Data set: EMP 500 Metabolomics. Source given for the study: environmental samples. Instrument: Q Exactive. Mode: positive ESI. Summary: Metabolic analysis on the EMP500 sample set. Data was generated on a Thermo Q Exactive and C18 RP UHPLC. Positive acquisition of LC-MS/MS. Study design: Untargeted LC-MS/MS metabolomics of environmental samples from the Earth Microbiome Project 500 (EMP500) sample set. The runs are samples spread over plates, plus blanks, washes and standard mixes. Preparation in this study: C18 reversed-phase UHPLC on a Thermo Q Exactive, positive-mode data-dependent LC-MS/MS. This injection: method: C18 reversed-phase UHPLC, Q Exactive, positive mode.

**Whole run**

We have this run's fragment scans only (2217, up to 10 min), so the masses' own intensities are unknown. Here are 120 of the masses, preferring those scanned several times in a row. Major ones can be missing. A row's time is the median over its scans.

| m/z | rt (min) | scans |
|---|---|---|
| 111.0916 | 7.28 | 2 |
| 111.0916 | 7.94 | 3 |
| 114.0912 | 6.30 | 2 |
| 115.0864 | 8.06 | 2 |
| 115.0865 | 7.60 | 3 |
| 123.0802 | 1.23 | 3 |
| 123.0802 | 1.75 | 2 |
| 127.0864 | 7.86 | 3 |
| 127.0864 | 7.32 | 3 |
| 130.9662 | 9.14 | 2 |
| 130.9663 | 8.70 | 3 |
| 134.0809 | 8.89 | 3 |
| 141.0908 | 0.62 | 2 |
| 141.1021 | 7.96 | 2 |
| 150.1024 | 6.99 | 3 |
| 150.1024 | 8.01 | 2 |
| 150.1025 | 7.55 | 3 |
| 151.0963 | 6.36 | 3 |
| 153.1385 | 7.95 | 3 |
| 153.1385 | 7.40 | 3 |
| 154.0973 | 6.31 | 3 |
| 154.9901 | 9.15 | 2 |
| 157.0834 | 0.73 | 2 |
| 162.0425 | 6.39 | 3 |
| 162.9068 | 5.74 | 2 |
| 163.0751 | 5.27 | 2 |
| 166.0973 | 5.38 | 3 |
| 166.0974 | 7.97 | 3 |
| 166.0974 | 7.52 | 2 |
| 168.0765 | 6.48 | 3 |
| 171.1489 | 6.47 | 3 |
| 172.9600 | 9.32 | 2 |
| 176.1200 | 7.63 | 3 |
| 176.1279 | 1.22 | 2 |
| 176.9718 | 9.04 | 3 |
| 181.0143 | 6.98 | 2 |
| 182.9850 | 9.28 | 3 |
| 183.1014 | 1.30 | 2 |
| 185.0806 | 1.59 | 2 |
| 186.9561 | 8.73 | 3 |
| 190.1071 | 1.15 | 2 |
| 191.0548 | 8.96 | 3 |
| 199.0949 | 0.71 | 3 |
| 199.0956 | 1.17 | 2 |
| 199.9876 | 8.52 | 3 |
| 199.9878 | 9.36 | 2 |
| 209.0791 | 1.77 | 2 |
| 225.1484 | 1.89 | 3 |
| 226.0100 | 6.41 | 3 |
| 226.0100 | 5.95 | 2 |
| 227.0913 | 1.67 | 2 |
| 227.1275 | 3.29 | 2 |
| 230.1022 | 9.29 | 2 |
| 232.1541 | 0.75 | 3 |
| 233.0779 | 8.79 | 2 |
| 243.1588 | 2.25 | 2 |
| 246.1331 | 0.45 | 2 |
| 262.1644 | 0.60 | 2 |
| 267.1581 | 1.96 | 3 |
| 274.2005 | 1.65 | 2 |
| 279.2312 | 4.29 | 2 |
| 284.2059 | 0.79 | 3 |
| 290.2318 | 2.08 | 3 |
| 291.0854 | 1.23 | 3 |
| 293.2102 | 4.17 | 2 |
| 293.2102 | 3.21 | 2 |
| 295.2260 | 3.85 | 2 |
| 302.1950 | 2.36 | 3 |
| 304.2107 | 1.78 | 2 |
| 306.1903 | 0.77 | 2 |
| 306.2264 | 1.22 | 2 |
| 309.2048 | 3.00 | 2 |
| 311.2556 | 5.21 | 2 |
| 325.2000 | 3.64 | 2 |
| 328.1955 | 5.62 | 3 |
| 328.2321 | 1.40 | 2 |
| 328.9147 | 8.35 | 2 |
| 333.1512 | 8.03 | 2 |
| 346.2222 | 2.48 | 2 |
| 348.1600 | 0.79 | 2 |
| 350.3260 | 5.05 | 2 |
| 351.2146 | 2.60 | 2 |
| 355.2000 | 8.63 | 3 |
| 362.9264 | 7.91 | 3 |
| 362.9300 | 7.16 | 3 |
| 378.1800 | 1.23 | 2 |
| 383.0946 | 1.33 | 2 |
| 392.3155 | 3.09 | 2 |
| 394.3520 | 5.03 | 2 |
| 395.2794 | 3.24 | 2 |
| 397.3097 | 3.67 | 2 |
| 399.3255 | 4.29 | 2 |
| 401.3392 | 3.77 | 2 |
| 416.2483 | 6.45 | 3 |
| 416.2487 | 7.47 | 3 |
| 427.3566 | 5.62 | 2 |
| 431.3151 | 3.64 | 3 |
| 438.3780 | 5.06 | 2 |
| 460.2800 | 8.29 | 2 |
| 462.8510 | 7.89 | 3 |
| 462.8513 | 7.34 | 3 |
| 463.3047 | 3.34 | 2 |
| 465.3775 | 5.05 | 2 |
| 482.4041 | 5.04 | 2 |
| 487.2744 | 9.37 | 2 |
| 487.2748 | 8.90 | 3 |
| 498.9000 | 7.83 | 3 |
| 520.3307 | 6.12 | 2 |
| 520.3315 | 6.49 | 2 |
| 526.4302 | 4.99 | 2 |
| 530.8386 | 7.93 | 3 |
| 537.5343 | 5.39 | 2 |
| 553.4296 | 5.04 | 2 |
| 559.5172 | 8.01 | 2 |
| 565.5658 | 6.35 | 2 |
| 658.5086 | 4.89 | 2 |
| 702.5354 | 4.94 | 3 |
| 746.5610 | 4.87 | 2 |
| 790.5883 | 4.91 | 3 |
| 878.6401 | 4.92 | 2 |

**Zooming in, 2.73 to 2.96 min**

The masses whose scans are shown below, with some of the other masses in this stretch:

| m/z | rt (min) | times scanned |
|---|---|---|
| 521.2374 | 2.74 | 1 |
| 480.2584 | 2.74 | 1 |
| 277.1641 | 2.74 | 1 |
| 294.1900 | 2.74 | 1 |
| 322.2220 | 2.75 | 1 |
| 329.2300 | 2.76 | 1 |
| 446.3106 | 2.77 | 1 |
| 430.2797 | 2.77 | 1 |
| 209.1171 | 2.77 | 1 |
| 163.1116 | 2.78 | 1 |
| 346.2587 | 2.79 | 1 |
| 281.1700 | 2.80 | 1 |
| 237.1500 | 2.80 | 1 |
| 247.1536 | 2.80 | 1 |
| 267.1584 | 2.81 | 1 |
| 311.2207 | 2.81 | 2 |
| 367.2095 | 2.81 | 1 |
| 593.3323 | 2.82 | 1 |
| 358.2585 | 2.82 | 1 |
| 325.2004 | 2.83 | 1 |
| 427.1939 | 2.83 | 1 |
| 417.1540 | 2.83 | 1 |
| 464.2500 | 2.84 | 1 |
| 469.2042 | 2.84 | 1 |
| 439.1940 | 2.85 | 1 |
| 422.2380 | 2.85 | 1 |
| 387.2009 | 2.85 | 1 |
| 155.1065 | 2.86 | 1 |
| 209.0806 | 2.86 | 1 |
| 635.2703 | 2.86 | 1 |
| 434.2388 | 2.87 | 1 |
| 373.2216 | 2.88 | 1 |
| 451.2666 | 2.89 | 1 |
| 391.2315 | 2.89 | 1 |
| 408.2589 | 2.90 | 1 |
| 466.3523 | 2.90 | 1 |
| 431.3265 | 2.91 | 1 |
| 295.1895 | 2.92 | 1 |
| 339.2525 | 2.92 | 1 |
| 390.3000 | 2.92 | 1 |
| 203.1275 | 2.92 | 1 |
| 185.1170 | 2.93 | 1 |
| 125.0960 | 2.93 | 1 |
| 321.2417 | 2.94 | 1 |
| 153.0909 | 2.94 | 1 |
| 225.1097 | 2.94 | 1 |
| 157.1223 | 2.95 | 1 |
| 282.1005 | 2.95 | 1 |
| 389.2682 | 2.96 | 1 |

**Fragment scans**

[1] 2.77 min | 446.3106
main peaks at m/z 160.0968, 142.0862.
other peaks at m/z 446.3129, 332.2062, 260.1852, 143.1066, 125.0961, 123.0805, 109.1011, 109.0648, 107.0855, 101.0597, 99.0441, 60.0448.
Best ion formula, uncertain: C23H44NO7+. Estimated probability 0.50.
Peak assignments: 446.3129 precursor; 332.2062 C16H30NO6+; 260.1852 C13H26NO4+; 160.0968 C7H14NO3+; 143.1066 C8H15O2+; 142.0862 C7H12NO2+; 125.0961 C8H13O+; 123.0805 C8H11O+; 109.1011 C8H13+; 109.0648 C7H9O+; 107.0855 C8H11+; 101.0597 C5H9O2+; 99.0441 C5H7O2+; 60.0448 C2H6NO+
Possible structures for C23H43NO7 [M+H]+ (probability): CCC1CCC(C)C(OC2C(C)CC(C)C(OC3OCC(C)(O)C(NC)C3O)C2O)O1 (18%); not listed (82%)

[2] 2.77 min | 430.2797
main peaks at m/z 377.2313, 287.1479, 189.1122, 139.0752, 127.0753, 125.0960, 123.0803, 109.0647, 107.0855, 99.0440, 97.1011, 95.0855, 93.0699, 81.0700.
Likely formula C22H36O7 ([M+NH4]+, ion C22H40NO7+). Estimated probability 0.89.
Peak assignments: 377.2313 C22H33O5+ (2 H2O + NH3 lost); 287.1479 C14H23O6+; 189.1122 C9H17O4+; 139.0752 C8H11O2+; 127.0753 C7H11O2+; 125.0960 C8H13O+; 123.0803 C8H11O+; 109.0647 C7H9O+; 107.0855 C8H11+; 99.0440 C5H7O2+; 97.1011 C7H13+; 95.0855 C7H11+; 93.0699 C7H9+; 81.0700 C6H9+

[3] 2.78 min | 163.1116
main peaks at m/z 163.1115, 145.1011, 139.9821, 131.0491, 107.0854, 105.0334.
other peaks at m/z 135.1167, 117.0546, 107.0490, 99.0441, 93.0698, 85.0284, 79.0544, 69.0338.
Composition C11H15O+; not identified further. Estimated probability 0.99.
Peak assignments: 163.1115 precursor; 145.1011 C11H13+ (H2O lost); 135.1167 C10H15+ (CO lost); 107.0854 C8H11+ (C3H4O lost); 107.0490 C7H7O+ (C4H8 lost); 105.0334 C7H5O+ (C4H10 lost); 93.0698 C7H9+ (C4H6O lost); 79.0544 C6H7+ (C5H8O lost); 69.0338 C4H5O+ (C7H10 lost)

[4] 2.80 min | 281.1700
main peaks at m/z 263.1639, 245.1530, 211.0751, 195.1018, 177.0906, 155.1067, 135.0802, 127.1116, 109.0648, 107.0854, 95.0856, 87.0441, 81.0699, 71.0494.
Low-mass fragments fit 109.0648 C7H9O+, 107.0854 C8H11+, 95.0856 C7H11+, 87.0441 C4H7O2+, 81.0699 C6H9+, 71.0494 C4H7O+.

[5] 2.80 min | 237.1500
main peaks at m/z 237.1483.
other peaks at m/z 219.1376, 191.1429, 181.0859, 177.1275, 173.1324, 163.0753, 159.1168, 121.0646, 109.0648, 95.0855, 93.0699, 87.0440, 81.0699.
Composition C14H21O3+; not identified further. Estimated probability 1.00.
Peak assignments: 237.1483 precursor; 219.1376 C14H19O2+ (H2O lost); 191.1429 C13H19O+ (CH2O2 lost); 181.0859 C10H13O3+ (C4H8 lost); 177.1275 C12H17O+ (C2H4O2 lost); 173.1324 C13H17+ (CH2O2 + H2O lost); 163.0753 C10H11O2+ (C4H10O lost); 159.1168 C12H15+ (C2H6O3 lost); 121.0646 C8H9O+; 109.0648 C7H9O+; 95.0855 C7H11+; 93.0699 C7H9+; 87.0440 C4H7O2+; 81.0699 C6H9+

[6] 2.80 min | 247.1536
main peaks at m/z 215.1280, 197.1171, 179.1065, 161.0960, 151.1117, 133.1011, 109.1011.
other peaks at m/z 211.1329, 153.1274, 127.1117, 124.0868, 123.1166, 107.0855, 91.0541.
Likely formula C12H22O5 ([M+H]+, ion C12H23O5+). Estimated probability 0.99.
Peak assignments: 215.1280 C11H19O4+ (CH4O lost); 211.1329 C12H19O3+ (2 H2O lost); 197.1171 C11H17O3+; 179.1065 C11H15O2+; 161.0960 C11H13O+; 153.1274 C10H17O+ (C2H6O4 lost); 151.1117 C10H15O+; 133.1011 C10H13+; 127.1117 C8H15O+; 123.1166 C9H15+; 109.1011 C8H13+; 107.0855 C8H11+; 91.0541 C7H7+
Possible structures for C12H22O5 [M+H]+ (probability): COC(=O)CC(O)CCCCCCCC(=O)O (in silico) (6%); 3-hydroxydodecanedioic acid, O=C(O)CCCCCCCCC(O)CC(=O)O (5%); not listed (89%)

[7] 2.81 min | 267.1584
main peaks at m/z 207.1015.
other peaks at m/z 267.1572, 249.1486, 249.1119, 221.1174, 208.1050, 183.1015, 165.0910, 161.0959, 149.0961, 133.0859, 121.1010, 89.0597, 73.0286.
Likely formula C15H22O4 ([M+H]+, ion C15H23O4+). Estimated probability 0.89.
Peak assignments: 267.1572 precursor; 249.1486 C15H21O3+ (H2O lost); 221.1174 C13H17O3+ (C2H6O lost); 207.1015 C12H15O3+ (C3H8O lost); 183.1015 C10H15O3+ (C5H8O lost); 165.0910 C10H13O2+; 161.0959 C11H13O+; 149.0961 C10H13O+; 121.1010 C9H13+; 73.0286 C3H5O2+

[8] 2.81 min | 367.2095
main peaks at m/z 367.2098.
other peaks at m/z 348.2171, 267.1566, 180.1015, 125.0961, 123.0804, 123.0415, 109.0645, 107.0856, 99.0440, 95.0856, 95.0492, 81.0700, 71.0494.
Likely formula C20H30O6 ([M+H]+, ion C20H31O6+). A better scan would help confirm this. Estimated probability 0.74.
Peak assignments: 367.2098 precursor; 125.0961 C8H13O+; 123.0804 C8H11O+; 109.0645 C7H9O+; 107.0856 C8H11+; 99.0440 C5H7O2+; 95.0856 C7H11+; 95.0492 C6H7O+; 81.0700 C6H9+; 71.0494 C4H7O+

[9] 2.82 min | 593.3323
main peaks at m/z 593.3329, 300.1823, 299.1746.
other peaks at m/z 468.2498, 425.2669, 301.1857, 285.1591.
Likely formula C33H44N4O6 ([M+H]+, ion C33H45N4O6+). Estimated probability 0.93.
Peak assignments: 593.3329 precursor; 468.2498 C26H34N3O5+; 300.1823 C18H24N2O2+•; 299.1746 C18H23N2O2+; 285.1591 C17H21N2O2+
Possible structures for C33H44N4O6 [M+H]+ (probability): Urobilinogen, CCC1=C(C)C(Cc2[nH]c(Cc3[nH]c(CC4NC(=O)C(C)=C4CC)c(C)c3CCC(=O)O)c(CCC(=O)O)c2C)NC1=O (49%); CCC=C(C)C(Cc1[nH]c(C=C2N=C(CC3NC(=O)C(C)=C3CC)C(C)=C2CCC(=O)O)c(CCC(=O)O)c1C)NC=O (4%); not listed (47%)

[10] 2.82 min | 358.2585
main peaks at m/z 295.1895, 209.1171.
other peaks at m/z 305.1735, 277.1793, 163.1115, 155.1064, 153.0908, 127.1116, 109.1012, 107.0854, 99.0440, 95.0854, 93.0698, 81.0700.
Best ion formula, uncertain: C19H36NO5+. Estimated probability 0.55.
Peak assignments: 295.1895 C17H27O4+; 277.1793 C17H25O3+; 163.1115 C11H15O+; 155.1064 C9H15O2+; 153.0908 C9H13O2+; 127.1116 C8H15O+; 109.1012 C8H13+; 107.0854 C8H11+; 99.0440 C5H7O2+; 95.0854 C7H11+; 93.0698 C7H9+; 81.0700 C6H9+

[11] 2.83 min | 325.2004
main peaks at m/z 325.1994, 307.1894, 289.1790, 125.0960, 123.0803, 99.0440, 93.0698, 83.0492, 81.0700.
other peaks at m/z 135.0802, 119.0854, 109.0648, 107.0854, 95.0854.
Composition C18H29O5+; not identified further. Estimated probability 1.00.
Peak assignments: 325.1994 precursor; 307.1894 C18H27O4+ (H2O lost); 289.1790 C18H25O3+ (2 H2O lost); 135.0802 C9H11O+; 125.0960 C8H13O+; 123.0803 C8H11O+; 119.0854 C9H11+; 109.0648 C7H9O+; 107.0854 C8H11+; 99.0440 C5H7O2+; 95.0854 C7H11+; 93.0698 C7H9+; 83.0492 C5H7O+; 81.0700 C6H9+

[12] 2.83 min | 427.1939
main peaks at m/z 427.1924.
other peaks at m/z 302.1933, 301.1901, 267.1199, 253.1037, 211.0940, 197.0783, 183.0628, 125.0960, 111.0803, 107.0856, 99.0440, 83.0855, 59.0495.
Best ion formula, uncertain: C19H32NaO9+. Estimated probability 0.71.
Peak assignments: 427.1924 precursor; 267.1199 C12H20NaO5+; 253.1037 C11H18NaO5+; 211.0940 C9H16NaO4+; 197.0783 C8H14NaO4+; 183.0628 C7H12NaO4+; 125.0960 C8H13O+; 111.0803 C7H11O+; 107.0856 C8H11+; 99.0440 C5H7O2+; 83.0855 C6H11+; 59.0495 C3H7O+

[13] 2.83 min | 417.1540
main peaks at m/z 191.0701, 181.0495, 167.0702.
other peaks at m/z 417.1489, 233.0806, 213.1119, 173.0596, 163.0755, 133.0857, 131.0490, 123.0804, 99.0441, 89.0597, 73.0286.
Composition C22H25O8+; not identified further. Estimated probability 0.97.
Peak assignments: 233.0806 C13H13O4+; 213.1119 C11H17O4+; 191.0701 C11H11O3+; 181.0495 C9H9O4+; 173.0596 C11H9O2+; 167.0702 C9H11O3+; 163.0755 C10H11O2+; 133.0857 C6H13O3+; 131.0490 C9H7O+; 123.0804 C8H11O+; 99.0441 C5H7O2+; 89.0597 C4H9O2+; 73.0286 C3H5O2+

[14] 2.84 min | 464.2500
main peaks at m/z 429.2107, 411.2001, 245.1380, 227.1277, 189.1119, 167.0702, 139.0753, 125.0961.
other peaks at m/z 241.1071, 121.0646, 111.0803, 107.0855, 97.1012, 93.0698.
Best ion formula, uncertain: C21H38NO10+.
Peak assignments: 429.2107 C21H33O9+ (H2O + NH3 lost); 411.2001 C21H31O8+ (2 H2O + NH3 lost); 245.1380 C12H21O5+; 241.1071 C12H17O5+; 227.1277 C12H19O4+; 189.1119 C9H17O4+; 167.0702 C9H11O3+; 139.0753 C8H11O2+; 125.0961 C8H13O+; 121.0646 C8H9O+; 111.0803 C7H11O+; 107.0855 C8H11+; 97.1012 C7H13+; 93.0698 C7H9+

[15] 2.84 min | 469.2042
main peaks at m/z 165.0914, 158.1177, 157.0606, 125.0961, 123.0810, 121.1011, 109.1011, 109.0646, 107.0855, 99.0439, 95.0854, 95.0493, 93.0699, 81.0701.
Low-mass fragments fit 158.1177 C8H16NO2+, 157.0606 C6H9N2O3+, 123.0810 C8H11O+, 121.1011 C9H13+, 109.1011 C8H13+, 107.0855 C8H11+, 95.0854 C7H11+, 95.0493 C6H7O+, 93.0699 C7H9+, 81.0701 C6H9+. Formula candidates: C18H33N2O12+ 0.11.

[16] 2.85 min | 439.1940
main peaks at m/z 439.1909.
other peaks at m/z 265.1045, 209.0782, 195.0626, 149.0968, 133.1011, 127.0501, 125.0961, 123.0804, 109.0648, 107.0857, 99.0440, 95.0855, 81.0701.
Likely formula C20H32O9 ([M+Na]+, ion C20H32NaO9+). Estimated probability 0.88.
Peak assignments: 439.1909 precursor; 265.1045 C12H18NaO5+; 209.0782 C9H14NaO4+; 195.0626 C8H12NaO4+; 149.0968 C10H13O+; 133.1011 C10H13+; 125.0961 C8H13O+; 123.0804 C8H11O+; 109.0648 C7H9O+; 107.0857 C8H11+; 99.0440 C5H7O2+; 95.0855 C7H11+; 81.0701 C6H9+

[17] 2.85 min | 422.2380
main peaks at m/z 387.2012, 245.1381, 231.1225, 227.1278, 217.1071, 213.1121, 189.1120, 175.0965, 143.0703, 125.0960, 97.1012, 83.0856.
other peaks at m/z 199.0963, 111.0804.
Best ion formula, uncertain: C19H36NO9+.
Peak assignments: 387.2012 C19H31O8+ (H2O + NH3 lost); 245.1381 C12H21O5+; 231.1225 C11H19O5+; 227.1278 C12H19O4+; 217.1071 C10H17O5+; 213.1121 C11H17O4+; 199.0963 C10H15O4+; 189.1120 C9H17O4+; 175.0965 C8H15O4+; 143.0703 C7H11O3+; 125.0960 C8H13O+; 111.0804 C7H11O+; 97.1012 C7H13+; 83.0856 C6H11+

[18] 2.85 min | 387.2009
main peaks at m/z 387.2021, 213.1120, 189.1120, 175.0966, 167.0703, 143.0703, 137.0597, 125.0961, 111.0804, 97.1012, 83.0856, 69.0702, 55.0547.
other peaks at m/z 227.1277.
Likely formula C19H30O8 ([M+H]+, ion C19H31O8+). Estimated probability 0.78.
Peak assignments: 387.2021 precursor; 227.1277 C12H19O4+; 213.1120 C11H17O4+; 189.1120 C9H17O4+; 175.0966 C8H15O4+; 167.0703 C9H11O3+; 143.0703 C7H11O3+; 137.0597 C8H9O2+; 125.0961 C8H13O+; 111.0804 C7H11O+; 97.1012 C7H13+; 83.0856 C6H11+; 69.0702 C5H9+; 55.0547 C4H7+

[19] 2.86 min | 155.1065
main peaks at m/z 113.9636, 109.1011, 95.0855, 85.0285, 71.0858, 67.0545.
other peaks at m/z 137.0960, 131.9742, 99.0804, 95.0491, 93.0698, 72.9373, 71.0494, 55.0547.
Composition C9H15O2+; not identified further. Estimated probability 1.00.
Peak assignments: 137.0960 C9H13O+ (H2O lost); 109.1011 C8H13+ (CH2O2 lost); 99.0804 C6H11O+ (C3H4O lost); 95.0855 C7H11+ (C2H4O2 lost); 95.0491 C6H7O+ (C3H8O lost); 93.0698 C7H9+ (C2H6O2 lost); 85.0285 C4H5O2+ (C5H10 lost); 71.0858 C5H11+ (C4H4O2 lost); 71.0494 C4H7O+ (C5H8O lost); 67.0545 C5H7+ (C4H8O2 lost); 55.0547 C4H7+

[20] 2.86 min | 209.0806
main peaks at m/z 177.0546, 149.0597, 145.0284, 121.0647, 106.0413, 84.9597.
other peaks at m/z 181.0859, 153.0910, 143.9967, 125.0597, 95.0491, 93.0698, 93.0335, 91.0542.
Composition C11H13O4+; not identified further. Estimated probability 1.00.
Peak assignments: 181.0859 C10H13O3+ (CO lost); 177.0546 C10H9O3+ (CH4O lost); 153.0910 C9H13O2+ (C2O2 lost); 149.0597 C9H9O2+ (C2H4O2 lost); 145.0284 C9H5O2+; 125.0597 C7H9O2+ (C4H4O2 lost); 121.0647 C8H9O+ (C3H4O3 lost); 106.0413 C7H6O+•; 95.0491 C6H7O+; 93.0698 C7H9+; 93.0335 C6H5O+; 91.0542 C7H7+
Possible structures (probability): Genipin, COC(=O)C1=COC(O)C2C(CO)=CCC12 as [M+H-H2O]+ (17%); dimethyl bicyclo[2.2.1]hepta-2,5-diene-2,3-dicarboxylate, COC(=O)C1=C(C(=O)OC)C2C=CC1C2 as [M+H]+ (6%); COC(=O)C1=COC(O)C2C(OC)=CCC12 as [M+H-H2O]+ (5%); methyl 2-hydroxy-2-(4-hydroxy-3-methoxyphenyl)propanoate, COC(=O)C(C)(O)c1ccc(O)c(OC)c1 as [M+H-H2O]+ (4%); COC(=O)C1=CCC2C(C(=O)OC)=CC12 as [M+H]+ (4%); not listed (64%)

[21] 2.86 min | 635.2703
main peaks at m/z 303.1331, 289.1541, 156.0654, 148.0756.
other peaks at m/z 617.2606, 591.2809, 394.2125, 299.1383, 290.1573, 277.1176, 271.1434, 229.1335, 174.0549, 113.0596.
Likely formula C33H38N4O9 ([M+H]+, ion C33H39N4O9+). Estimated probability 0.98. Class: Tetrapyrroles and derivatives.
Peak assignments: 617.2606 C33H37N4O8+ (H2O lost); 591.2809 C32H39N4O7+ (CO2 lost); 394.2125 C23H28N3O3+; 303.1331 C16H19N2O4+; 299.1383 C17H19N2O3+; 289.1541 C16H21N2O3+; 277.1176 C14H17N2O4+; 271.1434 C16H19N2O2+; 229.1335 C14H17N2O+; 174.0549 C10H8NO2+; 156.0654 C7H10NO3+; 148.0756 C9H10NO+; 113.0596 C6H9O2+

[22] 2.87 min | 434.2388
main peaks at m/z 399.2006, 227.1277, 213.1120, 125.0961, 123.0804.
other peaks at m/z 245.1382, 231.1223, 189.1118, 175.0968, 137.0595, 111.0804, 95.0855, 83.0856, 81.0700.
Appears at about the same time as scan 16, and together they fit one molecule, C20H32O9, as [M+Na]+ there and [M+NH4]+ here. That would make the ion C20H36NO9+.
Peak assignments: 399.2006 C20H31O8+ (H2O + NH3 lost); 245.1382 C12H21O5+; 231.1223 C11H19O5+; 227.1277 C12H19O4+; 213.1120 C11H17O4+; 189.1118 C9H17O4+; 175.0968 C8H15O4+; 137.0595 C8H9O2+; 125.0961 C8H13O+; 123.0804 C8H11O+; 111.0804 C7H11O+; 95.0855 C7H11+; 83.0856 C6H11+; 81.0700 C6H9+

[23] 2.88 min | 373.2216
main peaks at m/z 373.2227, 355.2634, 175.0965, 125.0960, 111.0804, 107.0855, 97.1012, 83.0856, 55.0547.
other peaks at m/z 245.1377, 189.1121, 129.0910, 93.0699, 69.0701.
Best ion formula, uncertain: C19H33O7+. Estimated probability 0.88.
Peak assignments: 373.2227 precursor; 245.1377 C12H21O5+; 189.1121 C9H17O4+; 175.0965 C8H15O4+; 129.0910 C7H13O2+; 125.0960 C8H13O+; 111.0804 C7H11O+; 107.0855 C8H11+; 97.1012 C7H13+; 93.0699 C7H9+; 83.0856 C6H11+; 69.0701 C5H9+; 55.0547 C4H7+

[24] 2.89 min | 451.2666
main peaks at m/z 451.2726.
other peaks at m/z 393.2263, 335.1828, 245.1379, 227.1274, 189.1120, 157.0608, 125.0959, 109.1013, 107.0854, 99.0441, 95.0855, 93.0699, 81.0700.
Low-mass fragments fit 157.0608 C6H9N2O3+, 109.1013 C8H13+, 107.0854 C8H11+, 99.0441 C5H7O2+, 95.0855 C7H11+, 93.0699 C7H9+, 81.0700 C6H9+.

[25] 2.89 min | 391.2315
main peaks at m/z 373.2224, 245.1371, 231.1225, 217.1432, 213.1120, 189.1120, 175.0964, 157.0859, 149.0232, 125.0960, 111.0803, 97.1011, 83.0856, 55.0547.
Best ion formula, uncertain: C19H35O8+.
Peak assignments: 373.2224 C19H33O7+ (H2O lost); 245.1371 C12H21O5+; 231.1225 C11H19O5+; 217.1432 C11H21O4+; 213.1120 C11H17O4+; 189.1120 C9H17O4+; 175.0964 C8H15O4+; 157.0859 C8H13O3+; 149.0232 C8H5O3+; 125.0960 C8H13O+; 111.0803 C7H11O+; 97.1011 C7H13+; 83.0856 C6H11+; 55.0547 C4H7+

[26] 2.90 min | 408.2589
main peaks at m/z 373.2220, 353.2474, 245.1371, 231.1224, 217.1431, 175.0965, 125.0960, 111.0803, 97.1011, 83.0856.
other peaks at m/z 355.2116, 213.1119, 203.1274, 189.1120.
Likely formula C19H34O8 ([M+NH4]+, ion C19H38NO8+). Estimated probability 0.98.
Peak assignments: 373.2220 C19H33O7+ (H2O + NH3 lost); 355.2116 C19H31O6+ (2 H2O + NH3 lost); 245.1371 C12H21O5+; 231.1224 C11H19O5+; 217.1431 C11H21O4+; 213.1119 C11H17O4+; 203.1274 C10H19O4+; 189.1120 C9H17O4+; 175.0965 C8H15O4+; 125.0960 C8H13O+; 111.0803 C7H11O+; 97.1011 C7H13+; 83.0856 C6H11+

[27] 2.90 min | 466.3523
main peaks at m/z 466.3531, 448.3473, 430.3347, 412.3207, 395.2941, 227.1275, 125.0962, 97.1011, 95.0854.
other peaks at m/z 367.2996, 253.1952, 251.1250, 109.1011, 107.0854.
Best ion formula, uncertain: C27H48NO5+. Estimated probability 0.82.
Peak assignments: 466.3531 precursor; 412.3207 C27H42NO2+ (3 H2O lost); 395.2941 C27H39O2+; 367.2996 C26H39O+; 253.1952 C19H25+; 227.1275 C12H19O4+; 125.0962 C8H13O+; 109.1011 C8H13+; 107.0854 C8H11+; 97.1011 C7H13+; 95.0854 C7H11+

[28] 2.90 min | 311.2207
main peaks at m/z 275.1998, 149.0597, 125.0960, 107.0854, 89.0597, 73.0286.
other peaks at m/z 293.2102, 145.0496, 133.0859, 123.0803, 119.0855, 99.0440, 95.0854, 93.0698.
Composition C18H31O4+; not identified further. Estimated probability 0.99.
Peak assignments: 293.2102 C18H29O3+ (H2O lost); 275.1998 C18H27O2+ (2 H2O lost); 149.0597 C9H9O2+; 145.0496 C6H9O4+; 125.0960 C8H13O+; 123.0803 C8H11O+; 119.0855 C9H11+; 107.0854 C8H11+; 99.0440 C5H7O2+; 95.0854 C7H11+; 93.0698 C7H9+; 73.0286 C3H5O2+

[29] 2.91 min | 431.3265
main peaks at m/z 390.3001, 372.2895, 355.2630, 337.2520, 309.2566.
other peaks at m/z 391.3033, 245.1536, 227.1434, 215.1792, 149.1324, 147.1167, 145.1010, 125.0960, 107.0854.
Formula candidates: C26H43N2O3+ 0.74. If right, neutral C26H42N2O3, [M+H]+. Under C26H43N2O3+: fragment formulas: 390.3001 C24H40NO3+, 372.2895 C24H38NO2+, 355.2630 C24H35O2+, 337.2520 C24H33O+, 309.2566 C23H33+, 245.1536 C16H21O2+, 227.1434 C16H19O+, 215.1792 C16H23+, 149.1324 C11H17+, 147.1167 C11H15+, 145.1010 C11H13+, 125.0960 C8H13O+, 107.0854 C8H11+.

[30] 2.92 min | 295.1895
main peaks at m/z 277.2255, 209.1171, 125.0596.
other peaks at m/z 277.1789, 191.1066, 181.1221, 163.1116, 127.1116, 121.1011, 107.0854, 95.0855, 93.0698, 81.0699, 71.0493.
Likely formula C17H26O4 ([M+H]+, ion C17H27O4+). Estimated probability 0.87.
Peak assignments: 277.1789 C17H25O3+ (H2O lost); 209.1171 C12H17O3+ (C5H10O lost); 191.1066 C12H15O2+; 181.1221 C11H17O2+; 163.1116 C11H15O+; 127.1116 C8H15O+; 125.0596 C7H9O2+; 121.1011 C9H13+; 107.0854 C8H11+; 95.0855 C7H11+; 93.0698 C7H9+; 81.0699 C6H9+; 71.0493 C4H7O+

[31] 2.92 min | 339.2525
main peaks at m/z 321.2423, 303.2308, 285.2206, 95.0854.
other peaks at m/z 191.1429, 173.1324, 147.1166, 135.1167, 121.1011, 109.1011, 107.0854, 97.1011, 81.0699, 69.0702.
Composition C20H35O4+; not identified further. Estimated probability 1.00.
Peak assignments: 321.2423 C20H33O3+ (H2O lost); 303.2308 C20H31O2+ (2 H2O lost); 285.2206 C20H29O+ (3 H2O lost); 191.1429 C13H19O+; 173.1324 C13H17+; 147.1166 C11H15+; 135.1167 C10H15+; 121.1011 C9H13+; 109.1011 C8H13+; 107.0854 C8H11+; 97.1011 C7H13+; 95.0854 C7H11+; 81.0699 C6H9+; 69.0702 C5H9+

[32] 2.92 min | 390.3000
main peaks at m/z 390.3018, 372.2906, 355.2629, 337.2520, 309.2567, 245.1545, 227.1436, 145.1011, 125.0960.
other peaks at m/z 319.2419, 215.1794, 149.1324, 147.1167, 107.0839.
Composition C24H40NO3+; not identified further. Estimated probability 0.98.
Peak assignments: 390.3018 precursor; 372.2906 C24H38NO2+ (H2O lost); 355.2629 C24H35O2+ (H2O + NH3 lost); 337.2520 C24H33O+ (2 H2O + NH3 lost); 319.2419 C24H31+; 309.2567 C23H33+; 245.1545 C16H21O2+; 215.1794 C16H23+; 149.1324 C11H17+; 147.1167 C11H15+; 145.1011 C11H13+; 125.0960 C8H13O+

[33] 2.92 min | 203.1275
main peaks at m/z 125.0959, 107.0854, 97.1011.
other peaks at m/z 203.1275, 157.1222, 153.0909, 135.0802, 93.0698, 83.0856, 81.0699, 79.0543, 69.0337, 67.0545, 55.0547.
Composition C10H19O4+; not identified further. Estimated probability 1.00.
Peak assignments: 203.1275 precursor; 157.1222 C9H17O2+ (CH2O2 lost); 153.0909 C9H13O2+; 135.0802 C9H11O+; 125.0959 C8H13O+ (C2H6O3 lost); 107.0854 C8H11+; 97.1011 C7H13+; 93.0698 C7H9+; 83.0856 C6H11+; 81.0699 C6H9+; 79.0543 C6H7+; 69.0337 C4H5O+; 67.0545 C5H7+; 55.0547 C4H7+

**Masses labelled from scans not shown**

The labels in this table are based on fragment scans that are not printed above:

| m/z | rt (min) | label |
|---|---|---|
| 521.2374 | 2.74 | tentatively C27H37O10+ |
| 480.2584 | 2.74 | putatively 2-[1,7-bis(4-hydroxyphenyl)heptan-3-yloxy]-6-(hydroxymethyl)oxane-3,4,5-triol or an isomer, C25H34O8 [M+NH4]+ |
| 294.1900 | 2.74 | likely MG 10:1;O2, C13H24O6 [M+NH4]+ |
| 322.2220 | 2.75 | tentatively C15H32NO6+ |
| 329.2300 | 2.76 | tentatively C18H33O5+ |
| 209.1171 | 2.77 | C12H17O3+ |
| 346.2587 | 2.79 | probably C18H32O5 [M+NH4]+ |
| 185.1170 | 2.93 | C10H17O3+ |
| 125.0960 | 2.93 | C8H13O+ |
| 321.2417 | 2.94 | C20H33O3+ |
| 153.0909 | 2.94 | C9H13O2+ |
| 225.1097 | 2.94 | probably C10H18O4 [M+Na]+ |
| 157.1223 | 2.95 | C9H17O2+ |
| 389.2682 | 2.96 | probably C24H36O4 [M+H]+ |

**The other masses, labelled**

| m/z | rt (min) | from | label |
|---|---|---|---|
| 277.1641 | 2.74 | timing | probably [M+H]+ of the molecule that gives 294.1900 (likely MG 10:1;O2) |
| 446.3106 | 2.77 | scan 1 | tentatively C23H44NO7+ |
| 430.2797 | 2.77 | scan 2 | probably C22H36O7 [M+NH4]+ |
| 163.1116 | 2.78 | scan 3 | C11H15O+ |
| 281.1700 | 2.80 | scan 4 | unknown |
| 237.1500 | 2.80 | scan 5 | C14H21O3+ |
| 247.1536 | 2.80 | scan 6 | probably C12H22O5 [M+H]+ |
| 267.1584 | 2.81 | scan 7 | probably C15H22O4 [M+H]+ |
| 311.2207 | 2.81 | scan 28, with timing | probably [M+H-H2O]+ of the molecule that gives 346.2587 (C18H32O5) |
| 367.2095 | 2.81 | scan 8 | probably C20H30O6 [M+H]+ |
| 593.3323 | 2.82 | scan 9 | probably C33H44N4O6 [M+H]+ |
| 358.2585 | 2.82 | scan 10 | tentatively C19H36NO5+ |
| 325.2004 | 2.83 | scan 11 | C18H29O5+ |
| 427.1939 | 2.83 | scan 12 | tentatively C19H32NaO9+ |
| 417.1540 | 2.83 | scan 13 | C22H25O8+ |
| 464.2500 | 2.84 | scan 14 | tentatively C21H38NO10+ |
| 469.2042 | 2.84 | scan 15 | unknown |
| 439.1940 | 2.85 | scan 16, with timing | probably [M+Na]+ of the molecule that gives 434.2388 (C20H32O9) |
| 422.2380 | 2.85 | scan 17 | tentatively C19H36NO9+ |
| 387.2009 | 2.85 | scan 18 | probably C19H30O8 [M+H]+ |
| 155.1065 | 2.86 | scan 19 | C9H15O2+ |
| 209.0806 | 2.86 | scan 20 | C11H13O4+ |
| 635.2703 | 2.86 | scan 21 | probably C33H38N4O9 [M+H]+ |
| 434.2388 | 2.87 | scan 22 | probably C20H32O9 [M+NH4]+ |
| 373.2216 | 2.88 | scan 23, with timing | probably [M+H-H2O]+ of the molecule that gives 408.2589 (C19H34O8) |
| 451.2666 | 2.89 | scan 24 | unknown |
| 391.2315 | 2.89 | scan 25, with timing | probably [M+H]+ of the molecule that gives 408.2589 (C19H34O8) |
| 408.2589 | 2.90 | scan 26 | probably C19H34O8 [M+NH4]+ |
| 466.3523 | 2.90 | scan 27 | tentatively C27H48NO5+ |
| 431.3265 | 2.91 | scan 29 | unknown |
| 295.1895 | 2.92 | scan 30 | probably C17H26O4 [M+H]+ |
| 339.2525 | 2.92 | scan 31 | C20H35O4+ |
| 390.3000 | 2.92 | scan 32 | C24H40NO3+ |
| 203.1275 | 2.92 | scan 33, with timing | probably [M+H]+ of the molecule that gives 225.1097 (C10H18O4) |
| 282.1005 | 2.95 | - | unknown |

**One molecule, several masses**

- At 2.74 min, 2 masses probably come from one molecule, likely MG 10:1;O2 (C13H24O6): 294.1900 [M+NH4]+ and 277.1641 [M+H]+.
- At 2.79 min, 2 masses probably come from one molecule, C18H32O5: 346.2587 [M+NH4]+ and 311.2207 [M+H-H2O]+.
- At 2.87 min, 2 masses probably come from one molecule, C20H32O9: 434.2388 [M+NH4]+ and 439.1940 [M+Na]+.
- At 2.90 min, 3 masses probably come from one molecule, C19H34O8: 408.2589 [M+NH4]+, 391.2315 [M+H]+ and 373.2216 [M+H-H2O]+.
- At 2.94 min, 2 masses probably come from one molecule, C10H18O4: 225.1097 [M+Na]+ and 203.1275 [M+H]+.